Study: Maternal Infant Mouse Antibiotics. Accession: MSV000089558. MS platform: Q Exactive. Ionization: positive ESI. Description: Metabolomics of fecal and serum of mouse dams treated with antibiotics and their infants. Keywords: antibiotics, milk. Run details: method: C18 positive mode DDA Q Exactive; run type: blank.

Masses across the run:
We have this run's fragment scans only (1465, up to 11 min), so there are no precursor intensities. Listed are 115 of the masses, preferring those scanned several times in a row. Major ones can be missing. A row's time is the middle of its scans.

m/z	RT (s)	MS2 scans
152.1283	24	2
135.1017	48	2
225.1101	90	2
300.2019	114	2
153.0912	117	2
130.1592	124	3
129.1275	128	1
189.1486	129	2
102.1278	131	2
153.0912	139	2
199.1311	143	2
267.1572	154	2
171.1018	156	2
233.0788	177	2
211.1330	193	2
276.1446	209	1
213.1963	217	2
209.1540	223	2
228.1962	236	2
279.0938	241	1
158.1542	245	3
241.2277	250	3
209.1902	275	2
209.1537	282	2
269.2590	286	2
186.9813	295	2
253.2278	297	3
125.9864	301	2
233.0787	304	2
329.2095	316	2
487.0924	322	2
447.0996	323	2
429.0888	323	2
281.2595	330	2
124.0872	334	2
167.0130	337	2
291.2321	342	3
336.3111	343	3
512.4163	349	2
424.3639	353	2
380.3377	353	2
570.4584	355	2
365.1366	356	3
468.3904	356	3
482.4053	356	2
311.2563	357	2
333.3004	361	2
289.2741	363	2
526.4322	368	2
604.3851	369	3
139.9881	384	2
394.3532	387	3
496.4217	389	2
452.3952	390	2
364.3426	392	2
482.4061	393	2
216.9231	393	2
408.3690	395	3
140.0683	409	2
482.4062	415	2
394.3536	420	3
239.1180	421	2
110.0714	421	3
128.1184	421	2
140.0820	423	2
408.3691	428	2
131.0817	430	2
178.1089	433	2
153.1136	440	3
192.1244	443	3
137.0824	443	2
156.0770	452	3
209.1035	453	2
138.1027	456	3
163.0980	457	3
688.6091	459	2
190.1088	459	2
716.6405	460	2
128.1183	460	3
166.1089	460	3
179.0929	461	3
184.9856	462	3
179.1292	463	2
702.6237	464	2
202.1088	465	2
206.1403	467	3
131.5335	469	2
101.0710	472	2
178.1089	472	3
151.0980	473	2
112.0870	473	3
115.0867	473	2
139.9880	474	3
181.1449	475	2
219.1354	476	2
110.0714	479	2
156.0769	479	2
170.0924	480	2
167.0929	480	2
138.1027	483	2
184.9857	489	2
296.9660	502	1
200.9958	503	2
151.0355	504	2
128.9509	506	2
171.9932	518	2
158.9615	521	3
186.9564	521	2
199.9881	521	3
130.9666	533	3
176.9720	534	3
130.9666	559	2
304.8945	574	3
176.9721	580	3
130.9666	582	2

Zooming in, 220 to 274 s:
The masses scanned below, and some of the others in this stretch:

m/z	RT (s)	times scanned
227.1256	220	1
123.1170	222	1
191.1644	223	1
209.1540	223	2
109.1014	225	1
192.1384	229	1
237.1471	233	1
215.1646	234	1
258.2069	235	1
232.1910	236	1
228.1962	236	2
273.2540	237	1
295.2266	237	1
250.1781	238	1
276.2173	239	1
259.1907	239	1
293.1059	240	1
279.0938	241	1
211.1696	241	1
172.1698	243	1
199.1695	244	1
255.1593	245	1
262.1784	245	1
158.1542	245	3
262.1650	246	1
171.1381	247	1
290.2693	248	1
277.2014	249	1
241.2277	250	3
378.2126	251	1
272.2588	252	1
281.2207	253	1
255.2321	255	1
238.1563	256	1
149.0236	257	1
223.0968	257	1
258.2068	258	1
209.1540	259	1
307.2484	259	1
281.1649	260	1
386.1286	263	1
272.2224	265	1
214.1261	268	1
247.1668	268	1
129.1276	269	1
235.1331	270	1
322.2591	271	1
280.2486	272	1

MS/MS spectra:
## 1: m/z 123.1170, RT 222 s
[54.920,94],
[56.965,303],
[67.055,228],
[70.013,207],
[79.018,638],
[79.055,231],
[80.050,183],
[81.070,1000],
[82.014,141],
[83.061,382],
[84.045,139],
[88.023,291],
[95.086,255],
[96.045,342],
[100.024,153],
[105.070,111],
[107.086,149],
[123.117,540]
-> Composition C9H15+; not identified further.

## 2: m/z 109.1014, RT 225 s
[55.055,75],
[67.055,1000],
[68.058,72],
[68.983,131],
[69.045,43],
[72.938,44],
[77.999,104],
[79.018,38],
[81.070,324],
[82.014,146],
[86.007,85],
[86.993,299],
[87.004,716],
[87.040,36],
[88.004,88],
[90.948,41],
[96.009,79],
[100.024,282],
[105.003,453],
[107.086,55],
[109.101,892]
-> Composition C8H13+; not identified further. Possibly formed in the source.

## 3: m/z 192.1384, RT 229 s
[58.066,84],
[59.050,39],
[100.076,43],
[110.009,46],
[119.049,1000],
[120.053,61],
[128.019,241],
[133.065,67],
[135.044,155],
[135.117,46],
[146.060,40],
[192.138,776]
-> Composition C12H18NO+; not identified further. (p = 1.00).
Assigned peaks:
m/z 192.138 C12H18NO+ precursor
m/z 135.117 C10H15+ (loss of C2H3NO)
m/z 133.065 C9H9O+ (loss of C3H9N)
m/z 119.049 C8H7O+ (loss of C4H11N)
m/z 100.076 C5H10NO+ (loss of C7H8)
m/z 58.066 C3H8N+ (loss of C9H10O)

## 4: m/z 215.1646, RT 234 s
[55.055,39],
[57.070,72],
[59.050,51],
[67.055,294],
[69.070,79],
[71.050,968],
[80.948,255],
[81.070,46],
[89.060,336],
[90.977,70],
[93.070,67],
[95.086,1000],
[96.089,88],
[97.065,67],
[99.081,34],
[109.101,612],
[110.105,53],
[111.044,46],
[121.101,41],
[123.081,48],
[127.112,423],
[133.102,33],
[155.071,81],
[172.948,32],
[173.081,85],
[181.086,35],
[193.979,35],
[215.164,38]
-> Ion C12H23O3+, likely [M+H]+ of C12H22O3; structure open. (p = 0.96).
Assigned peaks:
m/z 215.164 C12H23O3+ precursor
m/z 127.112 C8H15O+ (loss of C4H8O2)
m/z 121.101 C9H13+
m/z 111.044 C6H7O2+
m/z 109.101 C8H13+ (loss of C4H10O3)
m/z 97.065 C6H9O+ (loss of C6H14O2)
m/z 95.086 C7H11+ (loss of C5H12O3)
m/z 93.070 C7H9+
m/z 81.070 C6H9+ (loss of C6H14O3)
m/z 71.050 C4H7O+ (loss of C8H16O2)
m/z 69.070 C5H9+ (loss of C7H14O3)
m/z 67.055 C5H7+ (loss of C7H16O3)
m/z 59.050 C3H7O+ (loss of C9H16O2)
m/z 57.070 C4H9+ (loss of C8H14O3)

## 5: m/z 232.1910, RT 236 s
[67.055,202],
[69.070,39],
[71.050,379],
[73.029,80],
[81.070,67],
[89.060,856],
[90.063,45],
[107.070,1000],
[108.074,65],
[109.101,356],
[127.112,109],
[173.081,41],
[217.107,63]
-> Appears at about the same time as scan 4, and together they fit one molecule, C12H22O3, as [M+H]+ there and [M+NH4]+ here. That would make the ion C12H26NO3+.
Assigned peaks:
m/z 127.112 C8H15O+ (loss of C4H11NO2)
m/z 109.101 C8H13+
m/z 107.070 C4H11O3+ (loss of C8H15N)
m/z 81.070 C6H9+
m/z 73.029 C3H5O2+ (loss of C9H21NO)
m/z 71.050 C4H7O+ (loss of C8H19NO2)
m/z 67.055 C5H7+

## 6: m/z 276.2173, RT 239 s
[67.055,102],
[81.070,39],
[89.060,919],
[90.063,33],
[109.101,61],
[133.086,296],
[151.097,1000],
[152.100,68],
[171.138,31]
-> Best ion formula, uncertain: C14H30NO4+. (p = 0.83).
Assigned peaks:
m/z 151.097 C6H15O4+ (loss of C8H15N)
m/z 109.101 C8H13+
m/z 67.055 C5H7+

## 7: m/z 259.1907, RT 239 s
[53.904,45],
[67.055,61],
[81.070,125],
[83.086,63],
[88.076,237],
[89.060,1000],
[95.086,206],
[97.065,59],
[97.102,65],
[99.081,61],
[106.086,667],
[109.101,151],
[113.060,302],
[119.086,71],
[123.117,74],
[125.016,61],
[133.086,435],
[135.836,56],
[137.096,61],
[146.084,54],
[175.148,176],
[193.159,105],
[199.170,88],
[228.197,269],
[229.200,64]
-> Ion C14H27O4+, likely [M+H]+ of C14H26O4; structure open. (p = 0.93).
Assigned peaks:
m/z 199.170 C12H23O2+ (loss of C2H4O2)
m/z 193.159 C13H21O+
m/z 175.148 C13H19+
m/z 137.096 C9H13O+
m/z 123.117 C9H15+ (loss of C5H12O4)
m/z 119.086 C9H11+
m/z 113.060 C6H9O2+ (loss of C8H18O2)
m/z 109.101 C8H13+ (loss of C6H14O4)
m/z 99.081 C6H11O+ (loss of C8H16O3)
m/z 97.102 C7H13+ (loss of C7H14O4)
m/z 97.065 C6H9O+ (loss of C8H18O3)
m/z 95.086 C7H11+ (loss of C7H16O4)
m/z 83.086 C6H11+ (loss of C8H16O4)
m/z 81.070 C6H9+ (loss of C8H18O4)
m/z 67.055 C5H7+ (loss of C9H20O4)

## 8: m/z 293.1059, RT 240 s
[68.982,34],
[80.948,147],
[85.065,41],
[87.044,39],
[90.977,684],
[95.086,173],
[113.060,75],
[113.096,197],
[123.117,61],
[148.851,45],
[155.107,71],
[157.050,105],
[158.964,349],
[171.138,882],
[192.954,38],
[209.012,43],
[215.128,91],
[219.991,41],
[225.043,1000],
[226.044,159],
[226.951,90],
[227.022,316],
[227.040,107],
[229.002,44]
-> Mass differences fit C5H8 to 225.043. Small ions: 171.138 C10H19O2+, 157.050 C7H9O4+, 155.107 C9H15O2+, 123.117 C9H15+, 113.096 C7H13O+, 113.060 C6H9O2+, 95.086 C7H11+.

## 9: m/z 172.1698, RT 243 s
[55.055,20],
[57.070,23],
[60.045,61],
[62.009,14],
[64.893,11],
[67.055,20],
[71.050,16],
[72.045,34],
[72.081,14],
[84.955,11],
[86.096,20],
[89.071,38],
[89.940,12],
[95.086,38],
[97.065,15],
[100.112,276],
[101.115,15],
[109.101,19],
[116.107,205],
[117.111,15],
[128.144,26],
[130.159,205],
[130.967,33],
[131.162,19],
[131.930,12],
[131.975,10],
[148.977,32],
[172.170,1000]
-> Ion C10H22NO+, likely [M+H]+ of C10H21NO; structure open. (p = 0.91).
Structure candidates for C10H21NO [M+H]+, most likely first:
N,N-Dibutylacetamide, CCCCN(CCCC)C(C)=O: 18%
none of these: 82%
Assigned peaks:
m/z 172.170 C10H22NO+ precursor
m/z 130.159 C8H20N+ (loss of C2H2O)
m/z 128.144 C8H18N+ (loss of C2H4O)
m/z 116.107 C6H14NO+ (loss of C4H8)
m/z 109.101 C8H13+
m/z 100.112 C6H14N+ (loss of C4H8O)
m/z 95.086 C7H11+
m/z 86.096 C5H12N+ (loss of C5H10O)
m/z 72.081 C4H10N+ (loss of C6H12O)
m/z 72.045 C3H6NO+ (loss of C7H16)
m/z 71.050 C4H7O+ (loss of C6H15N)
m/z 67.055 C5H7+
m/z 60.045 C2H6NO+ (loss of C8H16)
m/z 57.070 C4H9+ (loss of C6H13NO)
m/z 55.055 C4H7+ (loss of C6H15NO)

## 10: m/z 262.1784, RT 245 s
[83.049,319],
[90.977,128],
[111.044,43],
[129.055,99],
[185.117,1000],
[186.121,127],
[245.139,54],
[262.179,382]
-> Composition C14H25NNaO2+; not identified further. This ion alone may not settle the call. (p = 0.97).
Assigned peaks:
m/z 262.179 C14H25NNaO2+ precursor
m/z 111.044 C6H7O2+ (loss of C8H18NNa)
m/z 83.049 C5H7O+ (loss of C9H18NNaO)

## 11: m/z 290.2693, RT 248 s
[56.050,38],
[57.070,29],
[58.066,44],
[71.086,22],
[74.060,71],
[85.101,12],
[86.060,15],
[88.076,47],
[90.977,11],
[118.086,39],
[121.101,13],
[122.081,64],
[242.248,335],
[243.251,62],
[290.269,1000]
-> Composition C16H36NO3+; not identified further. (p = 0.99). Likely class: Organonitrogen compounds.
Assigned peaks:
m/z 290.269 C16H36NO3+ precursor
m/z 242.248 C15H32NO+ (loss of CH4O2)
m/z 122.081 C4H12NO3+ (loss of C12H24)
m/z 118.086 C5H12NO2+ (loss of C11H24O)
m/z 88.076 C4H10NO+
m/z 86.060 C4H8NO+
m/z 74.060 C3H8NO+
m/z 71.086 C5H11+
m/z 58.066 C3H8N+
m/z 57.070 C4H9+
m/z 56.050 C3H6N+

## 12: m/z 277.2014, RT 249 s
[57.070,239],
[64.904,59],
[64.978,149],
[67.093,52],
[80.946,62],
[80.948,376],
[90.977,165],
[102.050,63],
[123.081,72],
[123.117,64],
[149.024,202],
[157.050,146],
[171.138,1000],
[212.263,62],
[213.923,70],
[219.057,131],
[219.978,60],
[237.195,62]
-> Ion C14H29O5+, likely [M+H]+ of C14H28O5; structure open. (p = 0.93).
Structure candidates for C14H28O5 [M+H]+, most likely first:
2-[2-(2-hydroxyethoxy)ethoxy]ethyl octanoate, CCCCCCCC(=O)OCCOCCOCCO: 17%
2-[2-(2-hydroxyethoxy)ethoxy]ethyl 2-ethylhexanoate, CCCCC(CC)C(=O)OCCOCCOCCO: 11%
2-[2-(2-hydroxyethoxy)ethoxy]ethyl 2-propylpentanoate, CCCC(CCC)C(=O)OCCOCCOCCO: 7%
none of these: 65%
Assigned peaks:
m/z 171.138 C10H19O2+ (loss of C4H10O3)
m/z 123.117 C9H15+
m/z 123.081 C8H11O+
m/z 57.070 C4H9+

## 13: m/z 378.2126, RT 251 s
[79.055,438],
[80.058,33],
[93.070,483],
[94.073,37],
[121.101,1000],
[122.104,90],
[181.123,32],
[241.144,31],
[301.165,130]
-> Ion C17H32NO8+, likely [M+NH4]+ of C17H28O8; structure open. (p = 0.97).
Structure candidates for C17H28O8 [M+NH4]+, most likely first:
4,6,8-triacetyloxynonan-2-yl acetate, CC(=O)OC(C)CC(CC(CC(C)OC(C)=O)OC(C)=O)OC(C)=O: 21%
[5-acetyloxy-3,3-bis(2-acetyloxyethyl)pentyl] acetate, CC(=O)OCCC(CCOC(C)=O)(CCOC(C)=O)CCOC(C)=O: 14%
[(2R,3R,4R,5S)-3,4,5-triacetyloxynonan-2-yl] acetate, CCCCC(OC(C)=O)C(OC(C)=O)C(OC(C)=O)C(C)OC(C)=O: 6%
none of these: 59%
Assigned peaks:
m/z 301.165 C15H25O6+ (loss of C2H7NO2)
m/z 121.101 C9H13+
m/z 93.070 C7H9+
m/z 79.055 C6H7+

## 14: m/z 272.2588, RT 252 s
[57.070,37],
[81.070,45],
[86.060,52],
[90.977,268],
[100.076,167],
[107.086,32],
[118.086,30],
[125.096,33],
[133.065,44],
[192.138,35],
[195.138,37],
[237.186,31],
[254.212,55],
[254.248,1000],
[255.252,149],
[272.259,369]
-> Ion C16H34NO2+, likely [M+H]+ of C16H33NO2; structure open. (p = 0.77).
Structure candidates for C16H33NO2 [M+H]+, most likely first:
CCCCCCCCCCCCN1CCOC(O)C1 (in silico): 11%
none of these: 89%
Assigned peaks:
m/z 272.259 C16H34NO2+ precursor
m/z 254.248 C16H32NO+ (loss of H2O)
m/z 100.076 C5H10NO+ (loss of C11H24O)
m/z 86.060 C4H8NO+ (loss of C12H26O)
m/z 81.070 C6H9+

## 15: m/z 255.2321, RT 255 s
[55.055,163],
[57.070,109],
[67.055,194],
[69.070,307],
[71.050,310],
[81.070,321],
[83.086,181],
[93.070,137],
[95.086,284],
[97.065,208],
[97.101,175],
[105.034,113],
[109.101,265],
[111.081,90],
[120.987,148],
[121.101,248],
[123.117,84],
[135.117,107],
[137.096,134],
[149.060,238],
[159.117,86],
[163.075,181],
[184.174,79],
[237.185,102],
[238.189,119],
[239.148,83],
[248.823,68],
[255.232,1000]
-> Composition C16H31O2+; not identified further. (p = 1.00).
Assigned peaks:
m/z 255.232 C16H31O2+ precursor
m/z 137.096 C9H13O+
m/z 135.117 C10H15+
m/z 123.117 C9H15+ (loss of C7H16O2)
m/z 121.101 C9H13+
m/z 111.081 C7H11O+ (loss of C9H20O)
m/z 109.101 C8H13+ (loss of C8H18O2)
m/z 97.101 C7H13+ (loss of C9H18O2)
m/z 97.065 C6H9O+ (loss of C10H22O)
m/z 95.086 C7H11+ (loss of C9H20O2)
m/z 93.070 C7H9+
m/z 83.086 C6H11+ (loss of C10H20O2)
m/z 81.070 C6H9+ (loss of C10H22O2)
m/z 71.050 C4H7O+ (loss of C12H24O)
m/z 69.070 C5H9+ (loss of C11H22O2)
m/z 67.055 C5H7+ (loss of C11H24O2)
m/z 57.070 C4H9+ (loss of C12H22O2)
m/z 55.055 C4H7+

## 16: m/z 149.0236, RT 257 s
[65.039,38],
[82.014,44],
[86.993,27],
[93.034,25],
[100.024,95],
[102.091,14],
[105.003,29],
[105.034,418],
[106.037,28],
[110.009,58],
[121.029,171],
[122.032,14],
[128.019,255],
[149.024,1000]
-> Composition C8H5O3+; not identified further. Possibly formed in the source. (p = 1.00).
Assigned peaks:
m/z 149.024 C8H5O3+ precursor
m/z 121.029 C7H5O2+ (loss of CO)
m/z 105.034 C7H5O+ (loss of CO2)
m/z 93.034 C6H5O+ (loss of C2O2)
m/z 65.039 C5H5+ (loss of C3O3)

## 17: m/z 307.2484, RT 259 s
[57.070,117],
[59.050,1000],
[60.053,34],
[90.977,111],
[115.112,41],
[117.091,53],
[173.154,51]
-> Ion C16H35O5+, likely [M+H]+ of C16H34O5; structure open. (p = 0.98).
Assigned peaks:
m/z 173.154 C10H21O2+ (loss of C6H14O3)
m/z 117.091 C6H13O2+ (loss of C10H22O3)
m/z 115.112 C7H15O+ (loss of C9H20O4)
m/z 59.050 C3H7O+
m/z 57.070 C4H9+

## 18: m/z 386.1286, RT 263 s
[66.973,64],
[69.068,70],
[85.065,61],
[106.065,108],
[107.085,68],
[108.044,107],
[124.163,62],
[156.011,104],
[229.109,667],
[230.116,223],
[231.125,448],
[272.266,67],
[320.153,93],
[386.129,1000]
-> Ion C18H20N5O3S+, likely [M+H]+ of C18H19N5O3S; structure open. (p = 0.97).
Structure candidates for C18H19N5O3S [M+H]+, most likely first:
Nc1ccc(S(=O)(=O)Nc2nc3ccccc3nc2N2CCOCC2)cc1: 11%
none of these: 89%
Assigned peaks:
m/z 386.129 C18H20N5O3S+ precursor
m/z 231.125 C12H15N4O+ (loss of C6H5NO2S)
m/z 230.116 C12H14N4O+•
m/z 229.109 C12H13N4O+ (loss of C6H7NO2S)
m/z 156.011 C6H6NO2S+
m/z 108.044 C6H6NO+
m/z 107.085 C8H11+
m/z 106.065 C7H8N+
m/z 85.065 C5H9O+

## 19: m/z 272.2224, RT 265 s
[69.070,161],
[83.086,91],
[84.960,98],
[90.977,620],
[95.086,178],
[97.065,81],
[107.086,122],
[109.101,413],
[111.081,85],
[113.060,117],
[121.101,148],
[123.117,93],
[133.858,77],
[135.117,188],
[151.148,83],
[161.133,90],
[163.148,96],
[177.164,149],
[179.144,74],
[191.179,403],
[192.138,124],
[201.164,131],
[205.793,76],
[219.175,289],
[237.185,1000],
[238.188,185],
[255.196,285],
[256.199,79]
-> Ion C15H30NO3+, likely [M+NH4]+ of C15H26O3; structure open. (p = 0.95).
Assigned peaks:
m/z 255.196 C15H27O3+ (loss of NH3)
m/z 237.185 C15H25O2+ (loss of H2O + NH3)
m/z 219.175 C15H23O+ (loss of 2 H2O + NH3)
m/z 201.164 C15H21+
m/z 192.138 C12H18NO+
m/z 191.179 C14H23+
m/z 179.144 C12H19O+
m/z 177.164 C13H21+
m/z 163.148 C12H19+
m/z 161.133 C12H17+
m/z 151.148 C11H19+ (loss of C4H11NO3)
m/z 135.117 C10H15+
m/z 123.117 C9H15+ (loss of C6H15NO3)
m/z 121.101 C9H13+
m/z 113.060 C6H9O2+ (loss of C9H21NO)
m/z 111.081 C7H11O+ (loss of C8H19NO2)
m/z 109.101 C8H13+ (loss of C7H17NO3)
m/z 107.086 C8H11+
m/z 97.065 C6H9O+ (loss of C9H21NO2)
m/z 95.086 C7H11+ (loss of C8H19NO3)
m/z 83.086 C6H11+ (loss of C9H19NO3)
m/z 69.070 C5H9+

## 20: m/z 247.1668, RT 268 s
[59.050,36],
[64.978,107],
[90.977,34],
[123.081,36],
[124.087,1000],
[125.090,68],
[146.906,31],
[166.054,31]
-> Composition C12H19N6+; not identified further. (p = 0.92).
Assigned peaks:
m/z 124.087 C6H10N3+ (loss of C6H9N3)

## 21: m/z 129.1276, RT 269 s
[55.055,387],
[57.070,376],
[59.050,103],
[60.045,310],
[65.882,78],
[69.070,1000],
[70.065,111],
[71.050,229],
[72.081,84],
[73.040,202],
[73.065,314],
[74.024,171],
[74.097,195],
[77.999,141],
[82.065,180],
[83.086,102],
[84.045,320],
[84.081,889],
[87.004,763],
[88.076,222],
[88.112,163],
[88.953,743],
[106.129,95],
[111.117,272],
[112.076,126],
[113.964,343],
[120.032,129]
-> Mass differences fit H2O to 111.117, C2H6O to 83.086, C4H8 to 73.065. Small ions: 111.117 C8H15+, 88.112 C5H14N+, 84.081 C5H10N+, 83.086 C6H11+, 74.097 C4H12N+, 73.065 C4H9O+, 72.081 C4H10N+, 71.050 C4H7O+, 70.065 C4H8N+, 69.070 C5H9+, 59.050 C3H7O+, 57.070 C4H9+, 55.055 C4H7+. Commonly read as 84.081 (lysine or pipecolate immonium), though other structures fit.

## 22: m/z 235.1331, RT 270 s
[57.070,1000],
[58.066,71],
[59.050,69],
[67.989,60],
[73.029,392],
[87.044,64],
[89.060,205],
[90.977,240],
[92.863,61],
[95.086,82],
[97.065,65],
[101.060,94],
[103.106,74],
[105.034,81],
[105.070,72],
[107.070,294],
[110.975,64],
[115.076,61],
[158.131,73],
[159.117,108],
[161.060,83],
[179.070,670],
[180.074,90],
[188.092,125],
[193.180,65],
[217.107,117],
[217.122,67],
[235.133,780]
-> Composition C14H19O3+; not identified further. (p = 0.99).
Assigned peaks:
m/z 235.133 C14H19O3+ precursor
m/z 217.122 C14H17O2+ (loss of H2O)
m/z 179.070 C10H11O3+ (loss of C4H8)
m/z 161.060 C10H9O2+ (loss of C4H10O)
m/z 159.117 C12H15+ (loss of C2H4O3)
m/z 115.076 C6H11O2+ (loss of C8H8O)
m/z 107.070 C4H11O3+ (loss of C10H8)
m/z 105.070 C8H9+ (loss of C6H10O3)
m/z 105.034 C7H5O+ (loss of C7H14O2)
m/z 101.060 C5H9O2+ (loss of C9H10O)
m/z 97.065 C6H9O+ (loss of C8H10O2)
m/z 95.086 C7H11+ (loss of C7H8O3)
m/z 87.044 C4H7O2+ (loss of C10H12O)
m/z 73.029 C3H5O2+ (loss of C11H14O)
m/z 59.050 C3H7O+ (loss of C11H12O2)
m/z 57.070 C4H9+ (loss of C10H10O3)

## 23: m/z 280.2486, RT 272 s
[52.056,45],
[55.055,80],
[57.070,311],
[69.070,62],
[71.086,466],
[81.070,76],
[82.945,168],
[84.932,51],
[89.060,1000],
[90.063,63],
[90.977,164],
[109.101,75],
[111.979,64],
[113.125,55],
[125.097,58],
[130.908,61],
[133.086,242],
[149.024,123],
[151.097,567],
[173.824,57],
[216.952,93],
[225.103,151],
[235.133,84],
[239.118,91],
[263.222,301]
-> Tentatively 2-[2-(2-octoxyethoxy)ethoxy]ethanol, CCCCCCCCOCCOCCOCCO (C14H30O4, [M+NH4]+). (p = 0.54).
Structure candidates for C14H30O4 [M+NH4]+, most likely first:
2-[2-(2-octoxyethoxy)ethoxy]ethanol, CCCCCCCCOCCOCCOCCO: 54%
2-[2-[2-(2-ethylhexoxy)ethoxy]ethoxy]ethanol, CCCCC(CC)COCCOCCOCCO: 3%
none of these: 43%
Assigned peaks:
m/z 263.222 C14H31O4+ (loss of NH3)
m/z 151.097 C6H15O4+ (loss of C8H19N)
m/z 125.097 C8H13O+
m/z 109.101 C8H13+
m/z 81.070 C6H9+
m/z 71.086 C5H11+
m/z 69.070 C5H9+
m/z 57.070 C4H9+
m/z 55.055 C4H7+

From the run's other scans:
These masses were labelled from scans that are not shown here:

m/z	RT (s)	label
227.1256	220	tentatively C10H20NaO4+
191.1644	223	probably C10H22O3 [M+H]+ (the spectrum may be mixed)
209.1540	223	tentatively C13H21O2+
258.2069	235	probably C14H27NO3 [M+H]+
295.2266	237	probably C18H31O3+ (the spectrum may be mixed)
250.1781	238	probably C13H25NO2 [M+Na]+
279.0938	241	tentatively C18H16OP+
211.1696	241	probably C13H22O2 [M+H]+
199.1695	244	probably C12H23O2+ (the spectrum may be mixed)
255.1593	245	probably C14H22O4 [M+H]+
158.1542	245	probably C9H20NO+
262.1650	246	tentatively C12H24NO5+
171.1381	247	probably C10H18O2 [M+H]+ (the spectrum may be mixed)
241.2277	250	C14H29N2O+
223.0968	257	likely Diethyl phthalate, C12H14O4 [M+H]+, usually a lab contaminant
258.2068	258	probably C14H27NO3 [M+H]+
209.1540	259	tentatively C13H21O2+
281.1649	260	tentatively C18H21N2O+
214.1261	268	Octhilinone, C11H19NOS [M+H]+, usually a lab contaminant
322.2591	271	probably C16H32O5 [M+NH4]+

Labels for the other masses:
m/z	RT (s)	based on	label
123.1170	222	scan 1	probably C9H15+
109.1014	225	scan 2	probably C8H13+
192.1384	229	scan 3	C12H18NO+
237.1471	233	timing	probably [M+Na]+ of the molecule that gives 215.1646 (C12H22O3)
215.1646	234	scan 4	probably C12H22O3 [M+H]+
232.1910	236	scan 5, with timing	probably [M+NH4]+ of the molecule that gives 215.1646 (C12H22O3)
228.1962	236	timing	probably [M+H]+ of the molecule that gives 250.1781 (C13H25NO2)
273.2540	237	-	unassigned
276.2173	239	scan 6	tentatively C14H30NO4+
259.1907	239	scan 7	probably C14H26O4 [M+H]+
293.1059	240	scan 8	unassigned
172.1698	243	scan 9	probably C10H21NO [M+H]+
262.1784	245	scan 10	probably C14H25NNaO2+
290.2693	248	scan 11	C16H36NO3+
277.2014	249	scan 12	probably C14H28O5 [M+H]+
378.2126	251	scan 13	probably C17H28O8 [M+NH4]+
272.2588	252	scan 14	probably C16H33NO2 [M+H]+
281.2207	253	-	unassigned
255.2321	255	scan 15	C16H31O2+
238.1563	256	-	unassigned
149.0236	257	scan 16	C8H5O3+
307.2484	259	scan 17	probably C16H34O5 [M+H]+
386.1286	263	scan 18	probably C18H19N5O3S [M+H]+
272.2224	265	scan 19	probably C15H26O3 [M+NH4]+
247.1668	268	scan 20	C12H19N6+
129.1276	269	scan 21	unassigned
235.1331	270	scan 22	C14H19O3+
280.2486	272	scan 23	tentatively 2-[2-(2-octoxyethoxy)ethoxy]ethanol, C14H30O4 [M+NH4]+, usually a lab contaminant

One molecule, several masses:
- At 234 s, 3 masses probably come from one molecule, C12H22O3: 215.1646 [M+H]+, 237.1471 [M+Na]+ and 232.1910 [M+NH4]+.
- At 238 s, 2 masses probably come from one molecule, C13H25NO2: 250.1781 [M+Na]+ and 228.1962 [M+H]+.